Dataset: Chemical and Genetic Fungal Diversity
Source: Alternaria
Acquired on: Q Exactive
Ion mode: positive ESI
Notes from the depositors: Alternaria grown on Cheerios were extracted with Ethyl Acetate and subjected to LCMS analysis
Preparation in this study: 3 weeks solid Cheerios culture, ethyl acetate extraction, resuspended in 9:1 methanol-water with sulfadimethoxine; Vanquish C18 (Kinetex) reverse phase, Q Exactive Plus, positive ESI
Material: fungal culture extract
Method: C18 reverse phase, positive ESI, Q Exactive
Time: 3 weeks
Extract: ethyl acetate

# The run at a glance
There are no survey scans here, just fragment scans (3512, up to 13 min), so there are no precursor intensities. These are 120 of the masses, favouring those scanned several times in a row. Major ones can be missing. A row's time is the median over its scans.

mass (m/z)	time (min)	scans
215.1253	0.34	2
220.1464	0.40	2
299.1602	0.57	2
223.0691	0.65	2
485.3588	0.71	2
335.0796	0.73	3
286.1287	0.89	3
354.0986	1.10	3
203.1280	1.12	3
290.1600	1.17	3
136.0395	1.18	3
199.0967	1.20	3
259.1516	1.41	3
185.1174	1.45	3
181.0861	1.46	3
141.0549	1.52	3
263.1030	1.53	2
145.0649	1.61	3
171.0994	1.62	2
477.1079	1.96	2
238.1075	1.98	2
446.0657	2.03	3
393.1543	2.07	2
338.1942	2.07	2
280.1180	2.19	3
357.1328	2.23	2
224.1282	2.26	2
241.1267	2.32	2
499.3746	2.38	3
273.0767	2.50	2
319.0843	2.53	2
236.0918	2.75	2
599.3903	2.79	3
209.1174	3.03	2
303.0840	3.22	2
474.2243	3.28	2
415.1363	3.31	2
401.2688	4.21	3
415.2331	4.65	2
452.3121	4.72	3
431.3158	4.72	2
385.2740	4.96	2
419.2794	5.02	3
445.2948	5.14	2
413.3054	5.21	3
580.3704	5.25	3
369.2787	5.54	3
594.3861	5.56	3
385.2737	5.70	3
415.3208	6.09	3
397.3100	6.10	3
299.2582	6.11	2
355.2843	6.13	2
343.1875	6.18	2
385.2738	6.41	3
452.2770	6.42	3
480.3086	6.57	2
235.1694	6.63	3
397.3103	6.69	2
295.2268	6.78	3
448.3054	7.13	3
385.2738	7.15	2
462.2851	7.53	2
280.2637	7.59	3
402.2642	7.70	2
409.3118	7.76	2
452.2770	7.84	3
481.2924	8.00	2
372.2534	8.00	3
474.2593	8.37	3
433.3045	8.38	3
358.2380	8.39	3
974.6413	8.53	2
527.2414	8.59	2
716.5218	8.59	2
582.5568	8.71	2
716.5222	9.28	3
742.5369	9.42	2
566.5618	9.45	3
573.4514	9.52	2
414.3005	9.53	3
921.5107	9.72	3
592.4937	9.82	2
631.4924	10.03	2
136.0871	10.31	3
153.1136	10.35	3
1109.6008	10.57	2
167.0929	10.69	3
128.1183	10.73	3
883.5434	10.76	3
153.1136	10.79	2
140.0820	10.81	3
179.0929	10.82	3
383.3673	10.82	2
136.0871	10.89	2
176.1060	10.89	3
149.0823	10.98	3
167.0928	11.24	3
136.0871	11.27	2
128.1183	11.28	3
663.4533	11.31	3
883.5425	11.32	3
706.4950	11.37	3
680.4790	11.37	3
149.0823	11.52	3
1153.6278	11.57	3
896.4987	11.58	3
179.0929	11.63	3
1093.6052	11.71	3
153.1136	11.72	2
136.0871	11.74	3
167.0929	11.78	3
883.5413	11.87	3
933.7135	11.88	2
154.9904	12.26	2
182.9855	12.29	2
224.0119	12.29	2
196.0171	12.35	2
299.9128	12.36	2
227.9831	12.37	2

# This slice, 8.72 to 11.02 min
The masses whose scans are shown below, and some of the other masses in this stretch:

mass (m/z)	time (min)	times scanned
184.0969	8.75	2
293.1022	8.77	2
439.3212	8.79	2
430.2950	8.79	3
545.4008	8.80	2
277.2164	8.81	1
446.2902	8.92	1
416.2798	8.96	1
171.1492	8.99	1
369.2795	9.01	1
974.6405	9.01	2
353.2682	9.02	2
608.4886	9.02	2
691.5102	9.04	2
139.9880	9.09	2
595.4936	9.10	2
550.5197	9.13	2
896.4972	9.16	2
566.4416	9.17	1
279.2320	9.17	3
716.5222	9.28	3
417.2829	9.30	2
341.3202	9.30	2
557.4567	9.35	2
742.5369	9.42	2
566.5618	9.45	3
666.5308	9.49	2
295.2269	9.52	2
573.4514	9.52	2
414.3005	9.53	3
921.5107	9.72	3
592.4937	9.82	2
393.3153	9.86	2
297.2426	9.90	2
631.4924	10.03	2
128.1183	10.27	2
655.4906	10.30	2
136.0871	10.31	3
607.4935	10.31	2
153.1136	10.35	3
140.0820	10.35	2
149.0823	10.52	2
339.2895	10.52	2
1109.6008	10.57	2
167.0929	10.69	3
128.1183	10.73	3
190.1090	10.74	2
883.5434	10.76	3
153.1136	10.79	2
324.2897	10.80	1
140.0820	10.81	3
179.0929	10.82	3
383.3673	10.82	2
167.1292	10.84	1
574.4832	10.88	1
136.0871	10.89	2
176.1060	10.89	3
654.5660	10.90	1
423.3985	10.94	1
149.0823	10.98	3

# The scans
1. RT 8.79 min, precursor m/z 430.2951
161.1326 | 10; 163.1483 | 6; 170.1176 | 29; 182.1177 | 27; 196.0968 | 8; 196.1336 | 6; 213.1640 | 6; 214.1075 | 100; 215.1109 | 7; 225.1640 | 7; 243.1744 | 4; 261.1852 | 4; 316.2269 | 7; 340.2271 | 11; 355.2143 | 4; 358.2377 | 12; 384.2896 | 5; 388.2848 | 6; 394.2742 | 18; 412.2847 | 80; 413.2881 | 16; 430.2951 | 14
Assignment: [M+H]+ of C26H39NO4; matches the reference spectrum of n1(C)c(O)c(C(=O)C2C3C(C)CC(C)CC3C=CC2C2(C)OC2C)c(O)c1C(C)CC.
Annotated peaks:
  430.2951 C26H40NO4+ precursor
  412.2847 C26H38NO3+ (loss of H2O)
  394.2742 C26H36NO2+ (loss of 2 H2O)
  388.2848 C24H38NO3+ (loss of C2H2O)
  384.2896 C25H38NO2+ (loss of CH2O2)
  358.2377 C22H32NO3+ (piece *C1C=CC2CC(C)CC(C)C2C1C(=O)c1c(O)c(C(C)CC)n(C)c1O)
  340.2271 C22H30NO2+ (loss of C4H10O2)
  316.2269 C20H30NO2+
  261.1852 C17H25O2+ (piece *C(=O)C1C2C(C)CC(C)CC2C=CC1C1(C)OC1C)
  243.1744 C17H23O+
  225.1640 C17H21+
  214.1075 C10H16NO4+
  213.1640 C16H21+
  196.1336 C11H18NO2+
  196.0968 C10H14NO3+ (piece *C(=O)c1c(O)c(C(C)CC)n(C)c1O)
  182.1177 C10H16NO2+
  170.1176 C9H16NO2+ (piece *c1c(O)c(C(C)CC)n(C)c1O)
  163.1483 C12H19+
  161.1326 C12H17+

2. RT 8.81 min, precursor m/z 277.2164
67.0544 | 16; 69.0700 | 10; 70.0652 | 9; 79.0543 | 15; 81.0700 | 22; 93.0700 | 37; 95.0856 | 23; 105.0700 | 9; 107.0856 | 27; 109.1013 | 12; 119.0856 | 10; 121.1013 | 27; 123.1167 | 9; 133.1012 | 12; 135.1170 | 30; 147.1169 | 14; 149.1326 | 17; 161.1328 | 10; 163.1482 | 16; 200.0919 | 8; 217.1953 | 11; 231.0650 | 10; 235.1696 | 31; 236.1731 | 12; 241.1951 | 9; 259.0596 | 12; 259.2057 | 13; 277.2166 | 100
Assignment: The ion is best explained as C18H29O2+.
Annotated peaks:
  277.2166 C18H29O2+ precursor
  259.2057 C18H27O+ (loss of H2O)
  241.1951 C18H25+ (loss of 2 H2O)
  235.1696 C15H23O2+ (loss of C3H6)
  217.1953 C16H25+ (loss of C2H4O2)
  163.1482 C12H19+
  161.1328 C12H17+
  149.1326 C11H17+
  147.1169 C11H15+
  135.1170 C10H15+
  133.1012 C10H13+
  123.1167 C9H15+
  121.1013 C9H13+
  119.0856 C9H11+
  109.1013 C8H13+
  107.0856 C8H11+
  105.0700 C8H9+
  95.0856 C7H11+
  93.0700 C7H9+
  81.0700 C6H9+
  79.0543 C6H7+
  69.0700 C5H9+
  67.0544 C5H7+

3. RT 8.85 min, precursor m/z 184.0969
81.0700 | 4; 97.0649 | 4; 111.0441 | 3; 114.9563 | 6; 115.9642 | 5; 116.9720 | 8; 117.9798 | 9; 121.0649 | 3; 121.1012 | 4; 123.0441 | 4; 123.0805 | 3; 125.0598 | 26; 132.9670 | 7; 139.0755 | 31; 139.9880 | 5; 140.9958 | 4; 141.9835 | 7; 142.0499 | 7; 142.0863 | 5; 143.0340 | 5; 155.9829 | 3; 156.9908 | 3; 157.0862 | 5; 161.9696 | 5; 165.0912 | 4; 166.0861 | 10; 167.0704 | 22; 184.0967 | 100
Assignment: Ion formula C9H14NO3+; adduct and structure open.
Annotated peaks:
  184.0967 C9H14NO3+ precursor
  167.0704 C9H11O3+ (loss of NH3)
  166.0861 C9H12NO2+ (loss of H2O)
  157.0862 C8H13O3+ (loss of HCN)
  142.0863 C7H12NO2+ (loss of C2H2O)
  142.0499 C6H8NO3+ (loss of C3H6)
  139.0755 C8H11O2+ (loss of CH3NO)
  125.0598 C7H9O2+ (loss of C2H5NO)
  123.0805 C8H11O+ (loss of CH3NO2)
  123.0441 C7H7O2+ (loss of C2H7NO)
  121.0649 C8H9O+ (loss of CH5NO2)
  111.0441 C6H7O2+ (loss of C3H7NO)
  97.0649 C6H9O+ (loss of C3H5NO2)
  81.0700 C6H9+

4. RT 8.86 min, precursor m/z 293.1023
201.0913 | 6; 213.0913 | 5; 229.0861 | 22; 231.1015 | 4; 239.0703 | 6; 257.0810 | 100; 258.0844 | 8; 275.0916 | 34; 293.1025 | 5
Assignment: [M+H]+ of Altenuene (C15H16O6); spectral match. COc1cc(O)c2c(c1)C1=CC(O)C(O)CC1(C)OC2=O. Class: Organoheterocyclic compounds > Benzopyrans.
Annotated peaks:
  293.1025 C15H17O6+ precursor
  275.0916 C15H15O5+ (loss of H2O)
  257.0810 C15H13O4+ (loss of 2 H2O)
  239.0703 C15H11O3+ (loss of 3 H2O)
  231.1015 C14H15O3+ (loss of CH2O3)
  229.0861 C14H13O3+ (loss of CH2O2 + H2O)
  213.0913 C14H13O2+ (loss of CH4O4)
  201.0913 C13H13O2+ (loss of C2H4O4)

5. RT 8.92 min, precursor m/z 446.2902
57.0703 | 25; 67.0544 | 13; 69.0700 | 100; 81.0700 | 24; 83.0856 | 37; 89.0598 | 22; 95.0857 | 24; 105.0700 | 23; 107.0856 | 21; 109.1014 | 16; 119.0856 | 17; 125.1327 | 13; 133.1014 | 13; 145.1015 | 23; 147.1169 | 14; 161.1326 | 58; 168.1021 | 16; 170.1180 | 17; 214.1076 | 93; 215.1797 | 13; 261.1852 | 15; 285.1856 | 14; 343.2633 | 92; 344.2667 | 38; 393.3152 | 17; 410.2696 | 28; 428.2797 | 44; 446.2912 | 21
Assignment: Ion formula C26H40NO5+; adduct and structure open.
Annotated peaks:
  446.2912 C26H40NO5+ precursor
  428.2797 C26H38NO4+ (loss of H2O)
  410.2696 C26H36NO3+ (loss of 2 H2O)
  343.2633 C23H35O2+
  285.1856 C19H25O2+
  261.1852 C17H25O2+
  215.1797 C16H23+
  214.1076 C10H16NO4+
  170.1180 C9H16NO2+
  168.1021 C9H14NO2+
  161.1326 C12H17+
  147.1169 C11H15+
  145.1015 C11H13+
  133.1014 C10H13+
  125.1327 C9H17+
  119.0856 C9H11+
  109.1014 C8H13+
  107.0856 C8H11+
  105.0700 C8H9+
  95.0857 C7H11+
  83.0856 C6H11+
  81.0700 C6H9+
  69.0700 C5H9+
  67.0544 C5H7+
  57.0703 C4H9+

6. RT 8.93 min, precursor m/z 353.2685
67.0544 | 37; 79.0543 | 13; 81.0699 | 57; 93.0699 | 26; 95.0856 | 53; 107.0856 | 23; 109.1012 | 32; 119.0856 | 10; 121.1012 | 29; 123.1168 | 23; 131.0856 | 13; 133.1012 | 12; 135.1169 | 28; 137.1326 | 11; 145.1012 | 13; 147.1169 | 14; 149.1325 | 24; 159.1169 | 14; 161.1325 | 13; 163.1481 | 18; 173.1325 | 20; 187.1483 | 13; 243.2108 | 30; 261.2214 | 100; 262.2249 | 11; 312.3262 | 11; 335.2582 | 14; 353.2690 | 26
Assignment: Ion formula C21H37O4+; adduct and structure open. Class: Fatty Acyls.
Annotated peaks:
  353.2690 C21H37O4+ precursor
  335.2582 C21H35O3+ (loss of H2O)
  261.2214 C18H29O+ (loss of C3H8O3)
  243.2108 C18H27+
  187.1483 C14H19+
  173.1325 C13H17+
  163.1481 C12H19+
  161.1325 C12H17+
  159.1169 C12H15+
  149.1325 C11H17+
  147.1169 C11H15+
  145.1012 C11H13+
  137.1326 C10H17+
  135.1169 C10H15+
  133.1012 C10H13+
  131.0856 C10H11+
  123.1168 C9H15+
  121.1012 C9H13+
  119.0856 C9H11+
  109.1012 C8H13+
  107.0856 C8H11+
  95.0856 C7H11+
  93.0699 C7H9+
  81.0699 C6H9+
  79.0543 C6H7+
  67.0544 C5H7+

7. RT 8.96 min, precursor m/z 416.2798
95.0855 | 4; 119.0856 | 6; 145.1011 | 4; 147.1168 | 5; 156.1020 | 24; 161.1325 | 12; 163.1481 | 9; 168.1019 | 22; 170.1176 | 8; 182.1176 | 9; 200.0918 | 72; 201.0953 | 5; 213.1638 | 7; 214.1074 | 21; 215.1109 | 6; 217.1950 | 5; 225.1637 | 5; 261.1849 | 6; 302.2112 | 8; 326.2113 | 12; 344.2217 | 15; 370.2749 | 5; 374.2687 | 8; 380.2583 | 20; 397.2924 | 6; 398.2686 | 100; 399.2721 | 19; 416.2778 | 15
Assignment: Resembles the [M+H]+ spectrum of a known compound (CCC(C)c1c(O)c(C(=O)C2C3C(C)CC(C)CC3C=CC2C2(C)OC2C)c(O)n1C, m/z 430.2952); the precursor differs by -CH2. Ion C25H38NO4+, neutral C25H37NO4. Suggests one CH2 fewer (demethylated form or lower homolog). Treat the relationship as a lead only.
Annotated peaks:
  416.2778 C25H38NO4+ precursor
  398.2686 C25H36NO3+ (loss of H2O)
  380.2583 C25H34NO2+ (loss of 2 H2O)
  374.2687 C23H36NO3+ (loss of C2H2O)
  370.2749 C24H36NO2+ (loss of CH2O2)
  344.2217 C21H30NO3+ (loss of C4H8O)
  326.2113 C21H28NO2+ (loss of C4H10O2)
  302.2112 C19H28NO2+
  261.1849 C17H25O2+
  225.1637 C17H21+
  217.1950 C16H25+
  214.1074 C10H16NO4+
  213.1638 C16H21+
  200.0918 C9H14NO4+
  182.1176 C10H16NO2+
  170.1176 C9H16NO2+
  168.1019 C9H14NO2+
  163.1481 C12H19+
  161.1325 C12H17+
  156.1020 C8H14NO2+
  147.1168 C11H15+
  145.1011 C11H13+
  119.0856 C9H11+
  95.0855 C7H11+

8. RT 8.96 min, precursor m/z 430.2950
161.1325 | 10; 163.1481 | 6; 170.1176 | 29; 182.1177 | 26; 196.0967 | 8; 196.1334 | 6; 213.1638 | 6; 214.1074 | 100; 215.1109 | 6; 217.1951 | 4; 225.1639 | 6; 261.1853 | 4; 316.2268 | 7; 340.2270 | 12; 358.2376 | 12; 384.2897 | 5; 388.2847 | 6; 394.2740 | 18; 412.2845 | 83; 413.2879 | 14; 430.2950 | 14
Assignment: Level 2: C26H39NO4 | [M+H]+ | CCC(C)c1c(O)c(C(=O)C2C3C(C)CC(C)CC3C=CC2C2(C)OC2C)c(O)n1C.
Annotated peaks:
  430.2950 C26H40NO4+ precursor
  412.2845 C26H38NO3+ (loss of H2O)
  394.2740 C26H36NO2+ (loss of 2 H2O)
  388.2847 C24H38NO3+ (loss of C2H2O)
  384.2897 C25H38NO2+ (loss of CH2O2)
  358.2376 C22H32NO3+ (piece *C1C=CC2CC(C)CC(C)C2C1C(=O)c1c(O)c(C(C)CC)n(C)c1O)
  340.2270 C22H30NO2+ (loss of C4H10O2)
  316.2268 C20H30NO2+
  261.1853 C17H25O2+ (piece *C(=O)C1C2C(C)CC(C)CC2C=CC1C1(C)OC1C)
  225.1639 C17H21+
  217.1951 C16H25+
  214.1074 C10H16NO4+
  213.1638 C16H21+
  196.1334 C11H18NO2+
  196.0967 C10H14NO3+ (piece *C(=O)c1c(O)c(C(C)CC)n(C)c1O)
  182.1177 C10H16NO2+
  170.1176 C9H16NO2+ (piece *c1c(O)c(C(C)CC)n(C)c1O)
  163.1481 C12H19+
  161.1325 C12H17+

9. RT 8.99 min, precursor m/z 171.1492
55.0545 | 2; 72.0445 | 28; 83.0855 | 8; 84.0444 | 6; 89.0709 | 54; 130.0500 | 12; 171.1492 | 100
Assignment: Likely formula C9H18N2O ([M+H]+, ion C9H19N2O+).
Candidates for C9H18N2O [M+H]+, with the chance of each:
  3-Cyclohexyl-1,1-dimethylurea, CN(C)C(=O)NC1CCCCC1 (0.14)
  none of these (0.86)
Annotated peaks:
  171.1492 C9H19N2O+ precursor
  89.0709 C3H9N2O+ (loss of C6H10)
  84.0444 C4H6NO+ (loss of C5H13N)
  83.0855 C6H11+ (loss of C3H8N2O)
  72.0445 C3H6NO+ (loss of C6H13N)
  55.0545 C4H7+

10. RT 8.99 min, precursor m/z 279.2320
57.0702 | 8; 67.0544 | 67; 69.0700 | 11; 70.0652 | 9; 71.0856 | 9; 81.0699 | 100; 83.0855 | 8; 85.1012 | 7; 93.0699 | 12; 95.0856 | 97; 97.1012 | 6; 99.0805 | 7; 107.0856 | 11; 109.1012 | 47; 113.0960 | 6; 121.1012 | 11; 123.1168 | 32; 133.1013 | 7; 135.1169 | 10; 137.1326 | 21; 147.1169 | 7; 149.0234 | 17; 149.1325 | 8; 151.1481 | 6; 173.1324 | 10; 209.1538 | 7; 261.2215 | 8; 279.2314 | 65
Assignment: Ion formula C18H31O2+; adduct and structure open. Class: Fatty Acyls.
Annotated peaks:
  279.2314 C18H31O2+ precursor
  261.2215 C18H29O+ (loss of H2O)
  209.1538 C13H21O2+ (loss of C5H10)
  151.1481 C11H19+
  149.1325 C11H17+
  147.1169 C11H15+
  137.1326 C10H17+
  135.1169 C10H15+
  133.1013 C10H13+
  123.1168 C9H15+
  121.1012 C9H13+
  113.0960 C7H13O+
  109.1012 C8H13+
  107.0856 C8H11+
  99.0805 C6H11O+
  97.1012 C7H13+
  95.0856 C7H11+
  93.0699 C7H9+
  85.1012 C6H13+
  83.0855 C6H11+
  81.0699 C6H9+
  71.0856 C5H11+
  69.0700 C5H9+
  67.0544 C5H7+
  57.0702 C4H9+

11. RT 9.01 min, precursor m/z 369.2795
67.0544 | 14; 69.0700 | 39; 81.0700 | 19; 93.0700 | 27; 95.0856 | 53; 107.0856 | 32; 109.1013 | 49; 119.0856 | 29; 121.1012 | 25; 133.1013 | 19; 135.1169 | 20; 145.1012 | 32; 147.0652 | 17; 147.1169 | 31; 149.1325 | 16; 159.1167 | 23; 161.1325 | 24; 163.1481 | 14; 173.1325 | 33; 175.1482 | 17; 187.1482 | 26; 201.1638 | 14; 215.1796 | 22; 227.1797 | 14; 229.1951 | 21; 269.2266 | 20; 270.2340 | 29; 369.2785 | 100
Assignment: Ion formula C25H37O2+; adduct and structure open. Class: Prenol lipids.
Annotated peaks:
  369.2785 C25H37O2+ precursor
  270.2340 C20H30+•
  269.2266 C20H29+
  229.1951 C17H25+
  227.1797 C17H23+
  215.1796 C16H23+
  201.1638 C15H21+
  187.1482 C14H19+
  175.1482 C13H19+
  173.1325 C13H17+
  163.1481 C12H19+
  161.1325 C12H17+
  159.1167 C12H15+
  149.1325 C11H17+
  147.1169 C11H15+
  145.1012 C11H13+
  135.1169 C10H15+
  133.1013 C10H13+
  121.1012 C9H13+
  119.0856 C9H11+
  109.1013 C8H13+
  107.0856 C8H11+
  95.0856 C7H11+
  93.0700 C7H9+
  81.0700 C6H9+
  69.0700 C5H9+
  67.0544 C5H7+

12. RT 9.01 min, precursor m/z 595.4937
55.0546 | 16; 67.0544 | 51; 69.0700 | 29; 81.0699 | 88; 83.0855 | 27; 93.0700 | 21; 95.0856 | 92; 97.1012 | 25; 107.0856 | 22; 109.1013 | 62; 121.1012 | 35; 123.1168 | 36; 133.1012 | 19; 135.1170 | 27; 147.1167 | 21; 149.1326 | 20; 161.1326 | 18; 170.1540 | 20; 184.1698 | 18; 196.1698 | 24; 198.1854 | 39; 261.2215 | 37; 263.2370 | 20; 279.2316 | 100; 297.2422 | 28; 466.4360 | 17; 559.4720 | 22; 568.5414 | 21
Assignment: Ion C36H67O6+; neutral C36H66O6, RDBE 4; structure open.
Annotated peaks:
  559.4720 C36H63O4+ (loss of 2 H2O)
  297.2422 C18H33O3+
  279.2316 C18H31O2+
  263.2370 C18H31O+
  261.2215 C18H29O+
  161.1326 C12H17+
  149.1326 C11H17+
  147.1167 C11H15+
  135.1170 C10H15+
  133.1012 C10H13+
  123.1168 C9H15+
  121.1012 C9H13+
  109.1013 C8H13+
  107.0856 C8H11+
  97.1012 C7H13+
  95.0856 C7H11+
  93.0700 C7H9+
  83.0855 C6H11+
  81.0699 C6H9+
  69.0700 C5H9+
  67.0544 C5H7+
  55.0546 C4H7+

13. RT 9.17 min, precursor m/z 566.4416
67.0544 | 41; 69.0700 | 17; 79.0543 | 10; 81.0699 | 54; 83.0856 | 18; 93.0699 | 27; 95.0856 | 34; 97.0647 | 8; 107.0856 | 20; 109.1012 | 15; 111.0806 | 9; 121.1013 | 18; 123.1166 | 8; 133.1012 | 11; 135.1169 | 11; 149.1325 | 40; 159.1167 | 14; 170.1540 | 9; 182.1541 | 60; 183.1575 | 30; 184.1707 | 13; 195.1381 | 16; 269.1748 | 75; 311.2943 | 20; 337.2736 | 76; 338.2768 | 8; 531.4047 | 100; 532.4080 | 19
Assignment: Ion formula C33H60NO6+; adduct and structure open.
Annotated peaks:
  531.4047 C33H55O5+ (loss of H2O + NH3)
  337.2736 C21H37O3+
  311.2943 C20H39O2+
  269.1748 C15H25O4+
  195.1381 C12H19O2+
  182.1541 C11H20NO+
  170.1540 C10H20NO+
  159.1167 C12H15+
  149.1325 C11H17+
  135.1169 C10H15+
  133.1012 C10H13+
  123.1166 C9H15+
  121.1013 C9H13+
  111.0806 C7H11O+
  109.1012 C8H13+
  107.0856 C8H11+
  97.0647 C6H9O+
  95.0856 C7H11+
  93.0699 C7H9+
  83.0856 C6H11+
  81.0699 C6H9+
  79.0543 C6H7+
  69.0700 C5H9+
  67.0544 C5H7+

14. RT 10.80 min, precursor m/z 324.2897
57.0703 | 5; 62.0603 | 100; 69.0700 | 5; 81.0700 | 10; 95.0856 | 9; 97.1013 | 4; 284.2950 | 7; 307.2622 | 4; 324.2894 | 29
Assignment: Ion formula C20H38NO2+; adduct and structure open. Class: Organonitrogen compounds.
Annotated peaks:
  324.2894 C20H38NO2+ precursor
  97.1013 C7H13+
  95.0856 C7H11+
  81.0700 C6H9+
  69.0700 C5H9+
  62.0603 C2H8NO+
  57.0703 C4H9+

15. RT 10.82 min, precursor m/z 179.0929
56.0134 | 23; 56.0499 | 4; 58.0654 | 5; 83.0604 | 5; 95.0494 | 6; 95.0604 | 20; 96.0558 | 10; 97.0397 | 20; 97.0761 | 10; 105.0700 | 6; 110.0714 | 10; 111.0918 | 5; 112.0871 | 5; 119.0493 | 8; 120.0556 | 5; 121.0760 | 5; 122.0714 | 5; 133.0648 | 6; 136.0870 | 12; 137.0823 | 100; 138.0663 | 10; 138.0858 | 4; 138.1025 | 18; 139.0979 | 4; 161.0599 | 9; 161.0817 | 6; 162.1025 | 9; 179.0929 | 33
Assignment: Ion formula C8H11N4O+; adduct and structure open.
Annotated peaks:
  179.0929 C8H11N4O+ precursor
  161.0817 C8H9N4+ (loss of H2O)
  138.0663 C6H8N3O+ (loss of C2H3N)
  137.0823 C6H9N4+ (loss of C2H2O)
  136.0870 C7H10N3+ (loss of HNCO)
  122.0714 C6H8N3+ (loss of C2H3NO)
  121.0760 C7H9N2+ (loss of CH2N2O)
  120.0556 C6H6N3+ (loss of C2H5NO)
  112.0871 C5H10N3+ (loss of C3HNO)
  111.0918 C6H11N2+ (loss of C2N2O)
  110.0714 C5H8N3+ (loss of C3H3NO)
  97.0761 C5H9N2+ (loss of C3H2N2O)
  97.0397 C4H5N2O+ (loss of C4H6N2)
  96.0558 C4H6N3+ (loss of C4H5NO)
  95.0604 C5H7N2+ (loss of C3H4N2O)
  95.0494 C6H7O+ (loss of C2H4N4)
  83.0604 C4H7N2+ (loss of C4H4N2O)
  58.0654 C3H8N+
  56.0499 C3H6N+
  56.0134 C2H2NO+

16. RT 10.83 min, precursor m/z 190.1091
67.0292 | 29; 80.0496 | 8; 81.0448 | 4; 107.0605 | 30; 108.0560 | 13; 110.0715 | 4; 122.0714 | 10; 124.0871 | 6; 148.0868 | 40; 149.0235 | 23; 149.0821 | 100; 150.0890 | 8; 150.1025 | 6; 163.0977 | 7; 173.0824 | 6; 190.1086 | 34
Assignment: Ion formula C9H12N5+; adduct and structure open.
Annotated peaks:
  190.1086 C9H12N5+ precursor
  173.0824 C9H9N4+ (loss of NH3)
  163.0977 C8H11N4+ (loss of HCN)
  150.1025 C8H12N3+ (loss of CN2)
  149.0821 C7H9N4+ (loss of C2H3N)
  148.0868 C8H10N3+ (loss of CH2N2)
  124.0871 C6H10N3+ (loss of C3H2N2)
  122.0714 C6H8N3+ (loss of C3H4N2)
  110.0715 C5H8N3+ (loss of C4H4N2)
  108.0560 C5H6N3+ (loss of C4H6N2)
  107.0605 C6H7N2+ (loss of C3H5N3)
  81.0448 C4H5N2+
  80.0496 C5H6N+
  67.0292 C3H3N2+

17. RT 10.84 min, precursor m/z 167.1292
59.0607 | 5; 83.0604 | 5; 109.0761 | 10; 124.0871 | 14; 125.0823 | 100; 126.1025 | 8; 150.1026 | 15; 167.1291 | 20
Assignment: Ion formula C8H15N4+; adduct and structure open.
Annotated peaks:
  167.1291 C8H15N4+ precursor
  150.1026 C8H12N3+ (loss of NH3)
  126.1025 C6H12N3+ (loss of C2H3N)
  125.0823 C5H9N4+ (loss of C3H6)
  124.0871 C6H10N3+ (loss of C2H5N)
  109.0761 C6H9N2+ (loss of C2H6N2)
  83.0604 C4H7N2+ (loss of C4H8N2)
  59.0607 C2H7N2+

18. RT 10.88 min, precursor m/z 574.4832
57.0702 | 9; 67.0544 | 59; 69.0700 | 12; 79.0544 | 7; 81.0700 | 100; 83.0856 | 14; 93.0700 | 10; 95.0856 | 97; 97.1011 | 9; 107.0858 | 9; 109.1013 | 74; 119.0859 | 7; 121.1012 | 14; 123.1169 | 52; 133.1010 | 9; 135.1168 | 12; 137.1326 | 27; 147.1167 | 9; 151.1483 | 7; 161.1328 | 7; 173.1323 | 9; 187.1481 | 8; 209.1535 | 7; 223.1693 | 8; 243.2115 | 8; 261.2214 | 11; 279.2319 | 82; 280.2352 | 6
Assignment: Ion formula C36H64NO4+; adduct and structure open.
Annotated peaks:
  279.2319 C18H31O2+
  261.2214 C18H29O+
  243.2115 C18H27+
  223.1693 C14H23O2+
  209.1535 C13H21O2+
  187.1481 C14H19+
  173.1323 C13H17+
  161.1328 C12H17+
  151.1483 C11H19+
  147.1167 C11H15+
  137.1326 C10H17+
  135.1168 C10H15+
  133.1010 C10H13+
  123.1169 C9H15+
  121.1012 C9H13+
  119.0859 C9H11+
  109.1013 C8H13+
  107.0858 C8H11+
  97.1011 C7H13+
  95.0856 C7H11+
  93.0700 C7H9+
  83.0856 C6H11+
  81.0700 C6H9+
  79.0544 C6H7+
  69.0700 C5H9+
  67.0544 C5H7+
  57.0702 C4H9+

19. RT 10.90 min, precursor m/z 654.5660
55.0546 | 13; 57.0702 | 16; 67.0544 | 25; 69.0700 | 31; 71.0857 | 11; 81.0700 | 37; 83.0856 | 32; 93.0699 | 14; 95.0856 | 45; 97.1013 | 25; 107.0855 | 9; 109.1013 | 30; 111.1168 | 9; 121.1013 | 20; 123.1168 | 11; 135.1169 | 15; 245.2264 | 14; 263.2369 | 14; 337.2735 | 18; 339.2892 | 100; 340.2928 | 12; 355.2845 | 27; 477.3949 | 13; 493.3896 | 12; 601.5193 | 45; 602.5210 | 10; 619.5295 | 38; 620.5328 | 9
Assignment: Ion formula C39H76NO6+; adduct and structure open. Class: Glycerolipids.
Annotated peaks:
  619.5295 C39H71O5+ (loss of H2O + NH3)
  601.5193 C39H69O4+ (loss of 2 H2O + NH3)
  355.2845 C21H39O4+
  339.2892 C21H39O3+
  337.2735 C21H37O3+
  263.2369 C18H31O+
  245.2264 C18H29+
  135.1169 C10H15+
  123.1168 C9H15+
  121.1013 C9H13+
  111.1168 C8H15+
  109.1013 C8H13+
  107.0855 C8H11+
  97.1013 C7H13+
  95.0856 C7H11+
  93.0699 C7H9+
  83.0856 C6H11+
  81.0700 C6H9+
  71.0857 C5H11+
  69.0700 C5H9+
  67.0544 C5H7+
  57.0702 C4H9+
  55.0546 C4H7+

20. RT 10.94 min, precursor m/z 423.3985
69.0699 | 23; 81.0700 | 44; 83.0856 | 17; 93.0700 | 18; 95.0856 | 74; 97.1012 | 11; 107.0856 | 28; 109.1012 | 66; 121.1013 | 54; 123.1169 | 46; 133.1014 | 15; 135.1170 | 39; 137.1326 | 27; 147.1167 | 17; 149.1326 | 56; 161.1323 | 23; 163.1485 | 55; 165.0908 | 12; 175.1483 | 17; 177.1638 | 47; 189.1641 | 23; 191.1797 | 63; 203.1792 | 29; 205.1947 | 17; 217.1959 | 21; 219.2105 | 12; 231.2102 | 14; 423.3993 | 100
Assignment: Ion formula C31H51+; adduct and structure open.
Annotated peaks:
  423.3993 C31H51+ precursor
  231.2102 C17H27+
  219.2105 C16H27+
  217.1959 C16H25+
  205.1947 C15H25+
  203.1792 C15H23+
  191.1797 C14H23+
  189.1641 C14H21+
  177.1638 C13H21+
  175.1483 C13H19+
  163.1485 C12H19+
  161.1323 C12H17+
  149.1326 C11H17+
  147.1167 C11H15+
  137.1326 C10H17+
  135.1170 C10H15+
  133.1014 C10H13+
  123.1169 C9H15+
  121.1013 C9H13+
  109.1012 C8H13+
  107.0856 C8H11+
  97.1012 C7H13+
  95.0856 C7H11+
  93.0700 C7H9+
  83.0856 C6H11+
  81.0700 C6H9+
  69.0699 C5H9+

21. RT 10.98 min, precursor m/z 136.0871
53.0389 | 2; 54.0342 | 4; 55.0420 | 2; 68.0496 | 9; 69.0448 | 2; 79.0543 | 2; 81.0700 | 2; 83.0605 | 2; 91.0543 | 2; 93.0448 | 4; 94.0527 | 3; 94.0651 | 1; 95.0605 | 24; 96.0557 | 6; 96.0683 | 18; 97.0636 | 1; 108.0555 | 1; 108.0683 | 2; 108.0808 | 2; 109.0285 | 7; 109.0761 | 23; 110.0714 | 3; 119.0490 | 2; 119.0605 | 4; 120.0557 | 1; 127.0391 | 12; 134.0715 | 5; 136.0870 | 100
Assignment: Ion formula C7H10N3+; adduct and structure open.
Annotated peaks:
  136.0870 C7H10N3+ precursor
  120.0557 C6H6N3+ (loss of CH4)
  119.0605 C7H7N2+ (loss of NH3)
  110.0714 C5H8N3+ (loss of C2H2)
  109.0761 C6H9N2+ (loss of HCN)
  108.0555 C5H6N3+ (loss of C2H4)
  96.0557 C4H6N3+ (loss of C3H4)
  95.0605 C5H7N2+ (loss of C2H3N)
  94.0651 C6H8N+ (loss of CH2N2)
  94.0527 C5H6N2+•
  93.0448 C5H5N2+ (loss of C2H5N)
  83.0605 C4H7N2+ (loss of C3H3N)
  81.0700 C6H9+ (loss of CHN3)
  79.0543 C6H7+ (loss of CH3N3)
  69.0448 C3H5N2+ (loss of C4H5N)
  68.0496 C4H6N+ (loss of C3H4N2)
  54.0342 C3H4N+ (loss of C4H6N2)
  53.0389 C4H5+ (loss of C3H5N3)

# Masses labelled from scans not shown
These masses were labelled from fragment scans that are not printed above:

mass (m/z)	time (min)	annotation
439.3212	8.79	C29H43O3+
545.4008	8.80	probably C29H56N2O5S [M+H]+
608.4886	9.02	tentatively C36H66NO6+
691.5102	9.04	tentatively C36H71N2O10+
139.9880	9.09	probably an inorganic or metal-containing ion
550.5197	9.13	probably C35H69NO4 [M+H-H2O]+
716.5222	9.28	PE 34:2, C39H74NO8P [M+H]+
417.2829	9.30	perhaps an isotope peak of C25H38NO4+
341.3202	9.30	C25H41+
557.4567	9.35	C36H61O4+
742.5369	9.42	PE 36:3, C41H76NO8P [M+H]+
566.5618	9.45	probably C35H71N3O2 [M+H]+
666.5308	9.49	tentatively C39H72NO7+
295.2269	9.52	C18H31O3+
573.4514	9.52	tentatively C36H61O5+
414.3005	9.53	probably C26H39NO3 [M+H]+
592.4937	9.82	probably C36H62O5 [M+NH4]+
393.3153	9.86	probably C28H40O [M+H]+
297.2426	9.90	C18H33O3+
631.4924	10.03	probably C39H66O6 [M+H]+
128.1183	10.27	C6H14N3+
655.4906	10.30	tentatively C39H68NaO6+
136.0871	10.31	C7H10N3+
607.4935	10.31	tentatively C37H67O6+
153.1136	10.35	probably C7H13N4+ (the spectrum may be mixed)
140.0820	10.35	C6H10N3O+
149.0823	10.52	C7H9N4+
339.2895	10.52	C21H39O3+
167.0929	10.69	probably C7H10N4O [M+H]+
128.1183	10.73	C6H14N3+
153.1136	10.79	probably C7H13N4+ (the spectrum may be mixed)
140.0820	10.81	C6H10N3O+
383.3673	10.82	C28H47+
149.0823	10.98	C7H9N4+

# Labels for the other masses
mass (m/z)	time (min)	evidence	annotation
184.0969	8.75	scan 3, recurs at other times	C9H14NO3+ (perhaps background, or a peak's tail)
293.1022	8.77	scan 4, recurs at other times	putatively Altenuene, C15H16O6 [M+H]+ (perhaps background, or a peak's tail)
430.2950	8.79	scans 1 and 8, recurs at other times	putatively CCC(C)c1c(O)c(C(=O)C2C3C(C)CC(C)CC3C=CC2C2(C)OC2C)c(O)n1C, C26H39NO4 [M+H]+ (perhaps background, or a peak's tail)
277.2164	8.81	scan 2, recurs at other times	C18H29O2+ (perhaps background, or a peak's tail)
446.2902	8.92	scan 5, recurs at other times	C26H40NO5+ (perhaps background, or a peak's tail)
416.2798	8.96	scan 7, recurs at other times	probably C25H37NO4 [M+H]+ (perhaps background, or a peak's tail)
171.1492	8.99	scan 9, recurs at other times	probably C9H18N2O [M+H]+ (perhaps background, or a peak's tail)
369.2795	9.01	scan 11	C25H37O2+
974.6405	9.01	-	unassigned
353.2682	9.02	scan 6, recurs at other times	C21H37O4+ (perhaps background, or a peak's tail)
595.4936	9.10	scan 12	C36H67O6+
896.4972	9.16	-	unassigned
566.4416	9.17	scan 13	C33H60NO6+
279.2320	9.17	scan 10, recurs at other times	C18H31O2+ (perhaps background, or a peak's tail)
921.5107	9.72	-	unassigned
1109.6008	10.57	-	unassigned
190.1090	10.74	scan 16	C9H12N5+
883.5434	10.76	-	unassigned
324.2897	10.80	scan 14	C20H38NO2+
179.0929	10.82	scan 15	C8H11N4O+
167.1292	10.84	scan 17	C8H15N4+
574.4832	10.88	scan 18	C36H64NO4+
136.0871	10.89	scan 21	C7H10N3+
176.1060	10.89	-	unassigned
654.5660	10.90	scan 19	C39H76NO6+
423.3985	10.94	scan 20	C31H51+